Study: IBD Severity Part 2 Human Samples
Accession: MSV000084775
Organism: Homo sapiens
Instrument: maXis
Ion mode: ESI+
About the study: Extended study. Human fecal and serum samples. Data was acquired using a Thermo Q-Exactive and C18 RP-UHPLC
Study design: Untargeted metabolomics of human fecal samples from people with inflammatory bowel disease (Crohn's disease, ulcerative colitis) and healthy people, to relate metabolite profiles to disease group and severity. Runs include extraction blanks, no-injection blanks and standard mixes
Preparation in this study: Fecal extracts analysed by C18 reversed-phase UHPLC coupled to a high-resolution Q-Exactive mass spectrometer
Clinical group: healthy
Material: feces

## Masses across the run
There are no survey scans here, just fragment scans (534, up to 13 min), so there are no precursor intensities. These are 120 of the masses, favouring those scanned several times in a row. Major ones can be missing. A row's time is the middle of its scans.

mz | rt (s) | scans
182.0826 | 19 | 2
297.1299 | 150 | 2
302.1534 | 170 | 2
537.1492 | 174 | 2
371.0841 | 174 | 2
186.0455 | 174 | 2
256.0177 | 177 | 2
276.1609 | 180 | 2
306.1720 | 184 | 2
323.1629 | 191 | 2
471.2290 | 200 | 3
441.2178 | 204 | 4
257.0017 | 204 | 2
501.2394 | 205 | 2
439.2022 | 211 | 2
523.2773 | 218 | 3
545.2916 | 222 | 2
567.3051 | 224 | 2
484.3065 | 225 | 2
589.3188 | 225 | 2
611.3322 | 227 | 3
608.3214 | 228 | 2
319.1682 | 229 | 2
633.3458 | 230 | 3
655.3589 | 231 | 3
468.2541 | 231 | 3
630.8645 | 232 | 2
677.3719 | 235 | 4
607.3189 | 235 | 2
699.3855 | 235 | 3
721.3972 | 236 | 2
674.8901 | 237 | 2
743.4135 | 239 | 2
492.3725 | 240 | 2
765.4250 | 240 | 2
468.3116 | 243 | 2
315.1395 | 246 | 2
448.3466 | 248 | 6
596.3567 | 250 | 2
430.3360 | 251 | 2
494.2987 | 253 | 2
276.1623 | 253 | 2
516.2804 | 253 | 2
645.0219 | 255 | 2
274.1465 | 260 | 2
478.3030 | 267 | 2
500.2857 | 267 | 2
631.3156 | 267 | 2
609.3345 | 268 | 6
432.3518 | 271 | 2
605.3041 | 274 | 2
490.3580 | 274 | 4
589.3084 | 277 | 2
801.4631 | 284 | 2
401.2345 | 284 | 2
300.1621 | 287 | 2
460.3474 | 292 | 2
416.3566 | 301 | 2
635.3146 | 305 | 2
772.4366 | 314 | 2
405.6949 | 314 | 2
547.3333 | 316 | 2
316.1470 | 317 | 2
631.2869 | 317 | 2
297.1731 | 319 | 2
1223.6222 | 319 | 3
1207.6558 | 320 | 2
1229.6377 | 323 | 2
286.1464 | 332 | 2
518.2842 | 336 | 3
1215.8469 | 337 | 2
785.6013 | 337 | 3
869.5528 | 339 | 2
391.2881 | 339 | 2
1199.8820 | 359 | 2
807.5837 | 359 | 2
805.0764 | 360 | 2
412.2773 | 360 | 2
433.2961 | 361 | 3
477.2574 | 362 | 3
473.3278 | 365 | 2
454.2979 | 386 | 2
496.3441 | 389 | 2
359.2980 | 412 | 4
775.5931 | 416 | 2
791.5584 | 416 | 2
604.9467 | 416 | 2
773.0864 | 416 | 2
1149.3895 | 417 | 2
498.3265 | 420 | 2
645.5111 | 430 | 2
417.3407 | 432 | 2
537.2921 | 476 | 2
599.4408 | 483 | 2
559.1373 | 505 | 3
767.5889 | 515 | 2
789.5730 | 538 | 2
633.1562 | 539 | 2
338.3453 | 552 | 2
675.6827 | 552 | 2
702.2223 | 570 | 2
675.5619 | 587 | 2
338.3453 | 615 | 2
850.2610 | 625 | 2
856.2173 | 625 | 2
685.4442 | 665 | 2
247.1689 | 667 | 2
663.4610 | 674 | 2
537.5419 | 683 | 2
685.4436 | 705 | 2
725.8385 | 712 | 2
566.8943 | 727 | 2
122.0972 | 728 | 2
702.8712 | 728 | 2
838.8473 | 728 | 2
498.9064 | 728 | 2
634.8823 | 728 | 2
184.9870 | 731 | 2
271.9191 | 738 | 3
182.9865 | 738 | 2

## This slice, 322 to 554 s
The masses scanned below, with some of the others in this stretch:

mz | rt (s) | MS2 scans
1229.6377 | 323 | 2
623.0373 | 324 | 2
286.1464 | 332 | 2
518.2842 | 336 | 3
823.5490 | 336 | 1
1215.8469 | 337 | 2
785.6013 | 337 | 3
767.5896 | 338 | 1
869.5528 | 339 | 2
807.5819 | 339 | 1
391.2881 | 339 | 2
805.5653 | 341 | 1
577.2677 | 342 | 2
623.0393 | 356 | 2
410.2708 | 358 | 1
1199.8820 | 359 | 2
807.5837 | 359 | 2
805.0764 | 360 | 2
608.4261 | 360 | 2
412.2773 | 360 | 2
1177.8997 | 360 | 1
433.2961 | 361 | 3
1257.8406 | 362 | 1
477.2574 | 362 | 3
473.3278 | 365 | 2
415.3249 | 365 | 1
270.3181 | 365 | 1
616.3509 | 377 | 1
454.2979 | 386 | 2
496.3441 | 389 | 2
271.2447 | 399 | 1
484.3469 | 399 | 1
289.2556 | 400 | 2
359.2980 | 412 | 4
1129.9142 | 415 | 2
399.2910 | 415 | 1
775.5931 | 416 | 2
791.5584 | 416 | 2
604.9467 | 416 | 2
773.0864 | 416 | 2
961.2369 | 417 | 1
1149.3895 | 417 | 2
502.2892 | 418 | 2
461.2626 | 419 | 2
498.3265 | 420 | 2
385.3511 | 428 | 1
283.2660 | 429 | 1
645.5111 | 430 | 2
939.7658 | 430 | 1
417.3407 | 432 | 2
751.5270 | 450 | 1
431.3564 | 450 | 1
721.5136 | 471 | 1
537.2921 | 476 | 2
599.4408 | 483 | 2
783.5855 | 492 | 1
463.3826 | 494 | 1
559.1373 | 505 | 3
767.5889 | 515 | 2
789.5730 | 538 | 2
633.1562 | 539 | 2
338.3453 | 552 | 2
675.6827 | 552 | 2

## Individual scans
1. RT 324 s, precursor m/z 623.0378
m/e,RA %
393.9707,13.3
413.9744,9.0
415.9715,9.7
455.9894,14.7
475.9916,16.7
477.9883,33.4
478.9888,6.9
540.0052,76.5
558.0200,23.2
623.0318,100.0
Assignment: Likely inorganic or metal-containing ion. A better scan would help confirm this.

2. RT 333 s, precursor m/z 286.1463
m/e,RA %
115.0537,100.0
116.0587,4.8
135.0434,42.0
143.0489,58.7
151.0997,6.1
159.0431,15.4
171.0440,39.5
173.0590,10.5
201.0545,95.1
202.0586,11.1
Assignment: Ion formula C17H20NO3+; adduct and structure open. Class: Benzodioxoles.
Assigned peaks:
  m/z 201.0545 C12H9O3+ (loss of C5H11N)
  m/z 173.0590 C11H9O2+
  m/z 171.0440 C11H7O2+
  m/z 159.0431 C10H7O2+
  m/z 143.0489 C10H7O+
  m/z 135.0434 C8H7O2+
  m/z 115.0537 C9H7+

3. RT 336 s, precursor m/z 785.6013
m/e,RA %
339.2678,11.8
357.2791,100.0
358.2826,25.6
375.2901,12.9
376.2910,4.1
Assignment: Ion formula C48H81O8+; adduct and structure open. Class: Steroids and steroid derivatives.
Assigned peaks:
  m/z 375.2901 C24H39O3+
  m/z 357.2791 C24H37O2+
  m/z 339.2678 C24H35O+

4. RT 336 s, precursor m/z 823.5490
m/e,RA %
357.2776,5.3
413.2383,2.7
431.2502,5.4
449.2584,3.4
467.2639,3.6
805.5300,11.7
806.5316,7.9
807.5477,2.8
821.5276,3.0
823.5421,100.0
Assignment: Tentative composition C48H80KO8+. Another ion of the same compound would help confirm this.
Assigned peaks:
  m/z 823.5421 C48H80KO8+ (precursor)
  m/z 805.5300 C48H78KO7+ (loss of H2O)
  m/z 467.2639 C25H39O8+
  m/z 449.2584 C31H38K+
  m/z 431.2502 C24H40KO4+
  m/z 357.2776 C24H37O2+

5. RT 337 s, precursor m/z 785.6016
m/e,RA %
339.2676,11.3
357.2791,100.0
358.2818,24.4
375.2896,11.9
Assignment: Ion formula C48H81O8+; adduct and structure open. A better scan would help confirm this.
Assigned peaks:
  m/z 375.2896 C24H39O3+
  m/z 357.2791 C24H37O2+
  m/z 339.2676 C24H35O+

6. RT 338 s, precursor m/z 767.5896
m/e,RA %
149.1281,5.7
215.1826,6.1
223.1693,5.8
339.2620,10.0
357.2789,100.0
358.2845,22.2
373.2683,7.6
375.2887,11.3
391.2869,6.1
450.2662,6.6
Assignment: Likely formula C48H78O7 ([M+H]+, ion C48H79O7+). Class: Steroids and steroid derivatives.
Possible structures for C48H78O7 [M+H]+ (probability):
  CC(CCC(=O)OC1CCC2(C)C(C1)CC(O)C1C2CCC2(C)C(C(C)CCC(=O)O)CCC12)C1CCC2C3C(O)CC4CC(O)CCC4(C)C3CCC12C: 12%
  CC(CCC(=O)OC1CCC2(C)C(CCC3C2CC(O)C2(C)C(C(C)CCC(=O)O)CCC32)C1)C1CCC2C3CCC4CC(O)CCC4(C)C3CC(O)C12C: 8%
  CC(CCC(=O)O)C1CCC2C3C(O)CC4CC(OC(=O)CCC(C)C5CCC6C7CCC8CC(O)CCC8(C)C7CC(O)C56C)CCC4(C)C3CCC12C: 3%
  CC(CCC(=O)OC1CCC2(C)C(C1)CC(O)C1C2CCC2(C)C(C(C)CCC(=O)O)CCC12)C1CCC2C3CC(O)C4CC(O)CCC4(C)C3CCC12C: 3%
  CC(CCC(=O)OC1CC2CC(O)CCC2(C)C2CCC3(C)C(C(C)CCC(=O)O)CCC3C12)C1CCC2C3C(O)CC4CC(O)CCC4(C)C3CCC12C: 3%
  other: 71%
Assigned peaks:
  m/z 391.2869 C24H39O4+
  m/z 375.2887 C24H39O3+
  m/z 373.2683 C24H37O3+
  m/z 357.2789 C24H37O2+
  m/z 223.1693 C14H23O2+

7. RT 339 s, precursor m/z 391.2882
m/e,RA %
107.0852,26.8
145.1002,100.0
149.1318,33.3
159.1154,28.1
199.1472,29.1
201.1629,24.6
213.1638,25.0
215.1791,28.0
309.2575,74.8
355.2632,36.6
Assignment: Tentatively 12-Ketolithocholic acid, CC(CCC(=O)O)C1CCC2C3CCC4CC(O)CCC4(C)C3CC(=O)C12C (C24H38O4, [M+H]+). Class: Steroids and steroid derivatives.
Possible structures for C24H38O4 [M+H]+ (probability):
  12-Ketolithocholic acid, CC(CCC(=O)O)C1CCC2C3CCC4CC(O)CCC4(C)C3CC(=O)C12C: 56%
  CC(CC(O)C(=O)O)C1CCC2C3CCC4CCCCC4(C)C3CC(=O)C12C: 5%
  7beta-Hydroxy-12-oxo-5beta-cholan-24-oic Acid, CC(CCC(=O)O)C1CCC2C3C(O)CC4CCCCC4(C)C3CC(=O)C12C: 4%
  other: 35%
Assigned peaks:
  m/z 355.2632 C24H35O2+ (loss of 2 H2O)
  m/z 309.2575 C23H33+
  m/z 215.1791 C16H23+
  m/z 213.1638 C16H21+
  m/z 201.1629 C15H21+
  m/z 199.1472 C15H19+
  m/z 159.1154 C12H15+
  m/z 149.1318 C11H17+
  m/z 145.1002 C11H13+
  m/z 107.0852 C8H11+

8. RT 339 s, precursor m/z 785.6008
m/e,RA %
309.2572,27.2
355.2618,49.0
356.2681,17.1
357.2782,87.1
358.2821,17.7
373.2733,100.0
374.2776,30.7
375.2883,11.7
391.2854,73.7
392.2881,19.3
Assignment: Tentative composition C48H81O8+.
Assigned peaks:
  m/z 391.2854 C24H39O4+
  m/z 375.2883 C24H39O3+
  m/z 373.2733 C24H37O3+
  m/z 357.2782 C24H37O2+
  m/z 355.2618 C24H35O2+
  m/z 309.2572 C23H33+

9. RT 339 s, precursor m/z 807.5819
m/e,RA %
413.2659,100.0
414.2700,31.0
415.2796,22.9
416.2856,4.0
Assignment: Ion formula C48H80NaO8+; adduct and structure open. Class: Steroids and steroid derivatives.
Possible structures for C24H40O4 [2M+Na]+ (probability):
  ChenoDeoxyCholic acid, CC(CCC(=O)O)C1CCC2C3C(O)CC4CC(O)CCC4(C)C3CCC12C: 12%
  Hyodeoxycholic acid, CC(CCC(=O)O)C1CCC2C3CC(O)C4CC(O)CCC4(C)C3CCC12C: 9%
  CC(CCC(=O)O)C1CCC2C3CCC4CC(O)CCC4(C)C3C(O)CC12C: 7%
  Isodeoxycholic acid, CC(CCC(=O)O)C1CCC2C3C(O)CC4CCCCC4(C)C3CC(O)C12C: 3%
  other: 69%

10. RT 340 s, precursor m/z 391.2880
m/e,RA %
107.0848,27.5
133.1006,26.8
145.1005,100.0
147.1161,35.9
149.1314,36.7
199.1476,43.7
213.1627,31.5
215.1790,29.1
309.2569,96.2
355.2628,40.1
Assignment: Tentatively 12-Ketolithocholic acid, CC(CCC(=O)O)C1CCC2C3CCC4CC(O)CCC4(C)C3CC(=O)C12C (C24H38O4, [M+H]+). Class: Steroids and steroid derivatives.
Possible structures for C24H38O4 [M+H]+ (probability):
  12-Ketolithocholic acid, CC(CCC(=O)O)C1CCC2C3CCC4CC(O)CCC4(C)C3CC(=O)C12C: 56%
  CC(CC(O)C(=O)O)C1CCC2C3CCC4CCCCC4(C)C3CC(=O)C12C: 5%
  7beta-Hydroxy-12-oxo-5beta-cholan-24-oic Acid, CC(CCC(=O)O)C1CCC2C3C(O)CC4CCCCC4(C)C3CC(=O)C12C: 4%
  other: 35%
Assigned peaks:
  m/z 355.2628 C24H35O2+ (loss of 2 H2O)
  m/z 309.2569 C23H33+
  m/z 215.1790 C16H23+
  m/z 213.1627 C16H21+
  m/z 199.1476 C15H19+
  m/z 149.1314 C11H17+
  m/z 147.1161 C11H15+
  m/z 145.1005 C11H13+
  m/z 133.1006 C10H13+
  m/z 107.0848 C8H11+

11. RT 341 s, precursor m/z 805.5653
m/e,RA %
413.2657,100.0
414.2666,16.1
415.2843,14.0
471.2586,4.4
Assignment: Tentative composition C48H78NaO8+. Another ion of the same compound would help confirm this.

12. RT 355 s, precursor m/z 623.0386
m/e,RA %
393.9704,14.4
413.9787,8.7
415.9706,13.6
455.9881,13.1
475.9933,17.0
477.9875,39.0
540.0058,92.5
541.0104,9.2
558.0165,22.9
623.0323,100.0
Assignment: Likely inorganic or metal-containing ion. A better scan would help confirm this.

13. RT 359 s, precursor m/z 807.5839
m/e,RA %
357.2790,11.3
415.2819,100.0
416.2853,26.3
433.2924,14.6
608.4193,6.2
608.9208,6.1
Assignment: Ion formula C48H80NaO8+; adduct and structure open. Class: Steroids and steroid derivatives.

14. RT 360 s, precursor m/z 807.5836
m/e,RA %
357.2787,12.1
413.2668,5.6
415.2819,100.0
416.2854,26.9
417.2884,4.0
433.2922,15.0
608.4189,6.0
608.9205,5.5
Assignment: Ion formula C48H80NaO8+; adduct and structure open. Class: Steroids and steroid derivatives.

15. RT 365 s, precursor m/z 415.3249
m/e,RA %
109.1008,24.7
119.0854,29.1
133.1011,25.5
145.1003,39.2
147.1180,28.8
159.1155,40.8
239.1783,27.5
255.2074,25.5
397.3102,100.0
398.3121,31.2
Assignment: [M+H-2H2O]+ of C27H46O5; probably trihydroxycholestanoic acid, CC(CCCC(C)C1CCC2C3C(O)CC4CC(O)CCC4(C)C3CC(O)C12C)C(=O)O or a near isomer. Class: Steroids and steroid derivatives.
Possible structures for C27H46O5 [M+H-2H2O]+ (probability):
  trihydroxycholestanoic acid, CC(CCCC(C)C1CCC2C3C(O)CC4CC(O)CCC4(C)C3CC(O)C12C)C(=O)O: 21%
  CC(CCCC(C)C1CC(O)C2C3C(O)CC4CC(O)CCC4(C)C3CCC12C)C(=O)O: 6%
  CCC1C(O)C2C(CC(O)C3(C)C(C(C)CC(C)C(=O)O)CCC23)C2(C)CCC(O)CC12: 4%
  other: 69%
Assigned peaks:
  m/z 397.3102 C27H41O2+ (loss of H2O)
  m/z 255.2074 C19H27+
  m/z 239.1783 C18H23+
  m/z 159.1155 C12H15+
  m/z 147.1180 C11H15+
  m/z 145.1003 C11H13+
  m/z 133.1011 C10H13+
  m/z 119.0854 C9H11+
  m/z 109.1008 C8H13+

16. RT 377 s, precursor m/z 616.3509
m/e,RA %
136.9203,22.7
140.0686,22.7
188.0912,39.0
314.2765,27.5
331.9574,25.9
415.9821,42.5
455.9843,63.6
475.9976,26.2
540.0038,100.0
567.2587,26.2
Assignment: Tentative composition C27H55NO12P+. A better scan would help confirm this. Much of the strong signal is not assigned to this ion.

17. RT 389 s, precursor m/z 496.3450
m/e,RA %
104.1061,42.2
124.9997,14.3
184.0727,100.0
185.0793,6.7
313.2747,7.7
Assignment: Ion formula C24H51NO7P+; adduct and structure open.
Assigned peaks:
  m/z 313.2747 C19H37O3+
  m/z 185.0793 C9H13O4+
  m/z 184.0727 C5H15NO4P+
  m/z 124.9997 C2H6O4P+
  m/z 104.1061 C5H14NO+

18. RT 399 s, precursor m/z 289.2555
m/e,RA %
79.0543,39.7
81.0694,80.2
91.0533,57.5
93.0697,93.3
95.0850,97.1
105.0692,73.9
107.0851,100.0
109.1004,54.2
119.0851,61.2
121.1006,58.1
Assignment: Tentative composition C20H33O+.
Assigned peaks:
  m/z 121.1006 C9H13+
  m/z 119.0851 C9H11+
  m/z 109.1004 C8H13+
  m/z 107.0851 C8H11+
  m/z 105.0692 C8H9+
  m/z 95.0850 C7H11+
  m/z 93.0697 C7H9+
  m/z 91.0533 C7H7+
  m/z 81.0694 C6H9+
  m/z 79.0543 C6H7+

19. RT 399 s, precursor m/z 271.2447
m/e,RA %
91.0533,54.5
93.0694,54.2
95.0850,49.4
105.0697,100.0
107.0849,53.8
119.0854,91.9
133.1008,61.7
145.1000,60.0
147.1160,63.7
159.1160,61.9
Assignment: Tentative composition C20H31+. Another ion of the same compound would help confirm this.
Assigned peaks:
  m/z 159.1160 C12H15+
  m/z 147.1160 C11H15+
  m/z 145.1000 C11H13+
  m/z 133.1008 C10H13+
  m/z 119.0854 C9H11+
  m/z 107.0849 C8H11+
  m/z 105.0697 C8H9+
  m/z 95.0850 C7H11+
  m/z 93.0694 C7H9+
  m/z 91.0533 C7H7+

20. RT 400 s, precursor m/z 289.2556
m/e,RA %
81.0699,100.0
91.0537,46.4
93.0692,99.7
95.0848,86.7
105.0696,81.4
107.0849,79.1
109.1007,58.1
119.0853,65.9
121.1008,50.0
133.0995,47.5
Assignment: Ion formula C20H33O+; adduct and structure open.
Assigned peaks:
  m/z 133.0995 C10H13+
  m/z 121.1008 C9H13+
  m/z 119.0853 C9H11+
  m/z 109.1007 C8H13+
  m/z 107.0849 C8H11+
  m/z 105.0696 C8H9+
  m/z 95.0848 C7H11+
  m/z 93.0692 C7H9+
  m/z 91.0537 C7H7+
  m/z 81.0699 C6H9+

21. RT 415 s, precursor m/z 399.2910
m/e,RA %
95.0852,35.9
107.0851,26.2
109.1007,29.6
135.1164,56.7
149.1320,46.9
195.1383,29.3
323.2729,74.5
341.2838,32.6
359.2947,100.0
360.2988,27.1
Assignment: [M+Na]+ of C24H40O3; probably Lithocholic acid, CC(CCC(=O)O)C1CCC2C3CCC4CC(O)CCC4(C)C3CCC12C or a near isomer. Class: Steroids and steroid derivatives.
Possible structures for C24H40O3 [M+Na]+ (probability):
  Lithocholic acid, CC(CCC(=O)O)C1CCC2C3CCC4CC(O)CCC4(C)C3CCC12C: 50%
  CC(CCC(=O)O)C1CCC2C3CCC4CCCCC4(C)C3C(O)CC12C: 10%
  7alpha-Hydroxy-5beta-cholan-24-oic Acid, CC(CCC(=O)O)C1CCC2C3C(O)CC4CCCCC4(C)C3CCC12C: 9%
  CC(CCC(=O)O)C1CCC2C3CC(O)C4CCCCC4(C)C3CCC12C: 4%
  CC(CCC(=O)O)C1CCC2C3CCC4CC(O)CCC4C3CCCC12C: 4%
  other: 23%
Assigned peaks:
  m/z 195.1383 C12H19O2+
  m/z 149.1320 C11H17+
  m/z 135.1164 C10H15+
  m/z 109.1007 C8H13+
  m/z 107.0851 C8H11+
  m/z 95.0852 C7H11+

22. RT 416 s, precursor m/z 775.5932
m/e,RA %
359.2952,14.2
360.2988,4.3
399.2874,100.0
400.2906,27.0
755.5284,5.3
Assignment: Comes out with scan 21, and together they fit one molecule, C24H40O3, as [M+Na]+ there and [2M+Na]+ here. The ion is then C48H80NaO6+.
Assigned peaks:
  m/z 359.2952 C24H39O2+

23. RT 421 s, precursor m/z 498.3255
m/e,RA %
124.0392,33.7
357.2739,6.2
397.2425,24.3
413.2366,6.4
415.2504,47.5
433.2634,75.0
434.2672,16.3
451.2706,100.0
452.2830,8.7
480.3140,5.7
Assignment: Likely formula C30H43NO5 ([M+H]+, ion C30H44NO5+). Class: Steroids and steroid derivatives.
Possible structures for C30H43NO5 [M+H]+ (probability):
  CC(CCC(=O)O)C1CCC2C3C(O)CC4CC(OC(=O)c5ccncc5)CCC4(C)C3CCC12C (in silico): 10%
  CC(CCC(=O)O)C1CCC2C3C(O)CC4CC(OC(=O)c5cccnc5)CCC4(C)C3CCC12C (in silico): 7%
  CC(CCC(=O)O)C1CCC2C3CCC4CC(OC(=O)c5ccncc5)CCC4(C)C3CC(O)C12C (in silico): 4%
  other: 79%
Assigned peaks:
  m/z 480.3140 C30H42NO4+ (loss of H2O)
  m/z 452.2830 C28H38NO4+ (loss of C2H6O)
  m/z 357.2739 C24H37O2+
  m/z 124.0392 C6H6NO2+

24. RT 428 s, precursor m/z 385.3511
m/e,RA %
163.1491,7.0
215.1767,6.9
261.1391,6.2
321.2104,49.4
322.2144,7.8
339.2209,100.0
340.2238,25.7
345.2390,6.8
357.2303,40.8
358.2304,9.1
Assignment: Tentative composition C27H45O+. A better scan would help confirm this. Much of the strong signal is not assigned to this ion.

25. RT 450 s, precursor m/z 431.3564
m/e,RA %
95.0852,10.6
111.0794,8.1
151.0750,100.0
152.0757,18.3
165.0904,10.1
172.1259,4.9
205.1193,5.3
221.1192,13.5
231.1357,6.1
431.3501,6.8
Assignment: Tentative composition C28H47O3+.
Possible structures for C28H46O3 [M+H]+ (probability):
  Cc1c(O)cc2c(c1C)OC(C)(C(=O)CCC(C)CCCC(C)CCCC(C)C)CC2 (in silico): 8%
  Cc1c(O)cc2c(c1C)OC(C)(CCCC(C)CCCC(C)CCCC(C)C)CC2=O: 5%
  Cc1cc(O)c(C=O)c2c1OC(C)(CCCC(C)CCCC(C)CCCC(C)C)CC2: 4%
  Cc1c(O)cc2c(c1C)OC(C)(CCCC(C)CCCC(C)CCCC(C)C=O)CC2 (in silico): 3%
  other: 80%
Assigned peaks:
  m/z 431.3501 C28H47O3+ (precursor)
  m/z 231.1357 C15H19O2+
  m/z 205.1193 C13H17O2+
  m/z 165.0904 C10H13O2+
  m/z 151.0750 C9H11O2+
  m/z 111.0794 C7H11O+
  m/z 95.0852 C7H11+

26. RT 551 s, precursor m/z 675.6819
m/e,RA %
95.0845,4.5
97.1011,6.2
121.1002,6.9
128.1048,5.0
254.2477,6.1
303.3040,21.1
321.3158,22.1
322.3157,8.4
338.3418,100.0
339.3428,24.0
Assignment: Ion formula C44H87N2O2+; adduct and structure open.
Assigned peaks:
  m/z 338.3418 C22H44NO+
  m/z 321.3158 C22H41O+
  m/z 303.3040 C22H39+
  m/z 254.2477 C16H32NO+
  m/z 128.1048 C7H14NO+
  m/z 121.1002 C9H13+
  m/z 97.1011 C7H13+
  m/z 95.0845 C7H11+

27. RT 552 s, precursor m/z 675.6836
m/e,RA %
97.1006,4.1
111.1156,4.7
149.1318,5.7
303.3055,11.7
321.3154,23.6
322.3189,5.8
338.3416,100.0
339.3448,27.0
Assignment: Ion formula C44H87N2O2+; adduct and structure open. Class: Fatty Acyls.
Assigned peaks:
  m/z 338.3416 C22H44NO+
  m/z 321.3154 C22H41O+
  m/z 303.3055 C22H39+
  m/z 149.1318 C11H17+
  m/z 111.1156 C8H15+
  m/z 97.1006 C7H13+

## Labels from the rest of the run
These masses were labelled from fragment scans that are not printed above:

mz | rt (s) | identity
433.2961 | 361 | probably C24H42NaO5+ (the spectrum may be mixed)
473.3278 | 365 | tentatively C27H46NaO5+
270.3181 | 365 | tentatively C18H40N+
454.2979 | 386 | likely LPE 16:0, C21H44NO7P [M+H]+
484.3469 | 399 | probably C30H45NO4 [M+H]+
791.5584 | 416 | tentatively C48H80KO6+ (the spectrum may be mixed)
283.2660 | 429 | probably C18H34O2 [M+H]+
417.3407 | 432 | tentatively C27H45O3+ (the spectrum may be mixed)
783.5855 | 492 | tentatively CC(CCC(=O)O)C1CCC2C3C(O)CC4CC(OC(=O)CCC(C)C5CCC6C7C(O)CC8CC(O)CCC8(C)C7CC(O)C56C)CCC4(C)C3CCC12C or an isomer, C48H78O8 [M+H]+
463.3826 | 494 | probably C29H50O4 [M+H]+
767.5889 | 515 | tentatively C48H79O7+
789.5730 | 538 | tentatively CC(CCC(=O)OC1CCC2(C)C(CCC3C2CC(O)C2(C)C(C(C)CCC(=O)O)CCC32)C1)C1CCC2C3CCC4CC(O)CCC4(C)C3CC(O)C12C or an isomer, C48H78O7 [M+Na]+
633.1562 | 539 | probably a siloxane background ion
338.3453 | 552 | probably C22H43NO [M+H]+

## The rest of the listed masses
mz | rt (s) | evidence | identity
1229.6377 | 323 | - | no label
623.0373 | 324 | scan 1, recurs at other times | probably an inorganic or metal-containing ion (perhaps background, or a peak's tail)
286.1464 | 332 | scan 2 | C17H20NO3+
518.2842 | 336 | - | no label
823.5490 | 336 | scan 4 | tentatively C48H80KO8+
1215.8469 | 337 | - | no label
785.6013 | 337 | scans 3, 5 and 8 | C48H81O8+
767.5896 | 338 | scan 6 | probably C48H78O7 [M+H]+
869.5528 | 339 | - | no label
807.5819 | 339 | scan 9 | C48H80NaO8+
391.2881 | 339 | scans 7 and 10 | tentatively 12-Ketolithocholic acid, C24H38O4 [M+H]+
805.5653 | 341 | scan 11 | tentatively C48H78NaO8+
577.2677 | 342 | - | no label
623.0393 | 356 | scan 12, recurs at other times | probably an inorganic or metal-containing ion (perhaps background, or a peak's tail)
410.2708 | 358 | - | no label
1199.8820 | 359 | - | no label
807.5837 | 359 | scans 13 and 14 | C48H80NaO8+
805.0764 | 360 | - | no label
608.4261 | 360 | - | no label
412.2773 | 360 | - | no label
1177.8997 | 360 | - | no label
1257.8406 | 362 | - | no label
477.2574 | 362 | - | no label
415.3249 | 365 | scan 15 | likely trihydroxycholestanoic acid or an isomer, C27H46O5 [M+H-2H2O]+
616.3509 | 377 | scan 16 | tentatively C27H55NO12P+ (the spectrum may be mixed)
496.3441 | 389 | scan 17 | C24H51NO7P+
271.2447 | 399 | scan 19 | tentatively C20H31+
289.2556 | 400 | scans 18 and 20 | tentatively C20H33O+
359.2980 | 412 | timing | probably [M+H-H2O]+ of the molecule that gives 399.2910 (likely Lithocholic acid or an isomer)
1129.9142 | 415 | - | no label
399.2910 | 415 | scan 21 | likely Lithocholic acid or an isomer, C24H40O3 [M+Na]+
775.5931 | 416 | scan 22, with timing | probably [2M+Na]+ of the molecule that gives 399.2910 (likely Lithocholic acid or an isomer)
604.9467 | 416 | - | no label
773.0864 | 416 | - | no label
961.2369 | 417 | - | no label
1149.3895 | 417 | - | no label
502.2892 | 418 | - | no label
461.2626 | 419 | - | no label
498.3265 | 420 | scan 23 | probably C30H43NO5 [M+H]+
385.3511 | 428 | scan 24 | tentatively C27H45O+ (the spectrum may be mixed)
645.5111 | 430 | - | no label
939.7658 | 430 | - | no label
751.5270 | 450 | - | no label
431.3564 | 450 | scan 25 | tentatively C28H47O3+
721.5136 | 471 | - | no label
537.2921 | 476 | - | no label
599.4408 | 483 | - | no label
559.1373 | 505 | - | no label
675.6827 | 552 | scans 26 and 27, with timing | probably [2M+H]+ of the molecule that gives 338.3453 (C22H43NO)

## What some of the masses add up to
- At 415 s, 3 masses probably come from one molecule, likely Lithocholic acid or an isomer (C24H40O3): 399.2910 [M+Na]+, 359.2980 [M+H-H2O]+ and 775.5931 [2M+Na]+.
- At 552 s, 2 masses probably come from one molecule, C22H43NO: 338.3453 [M+H]+ and 675.6827 [2M+H]+.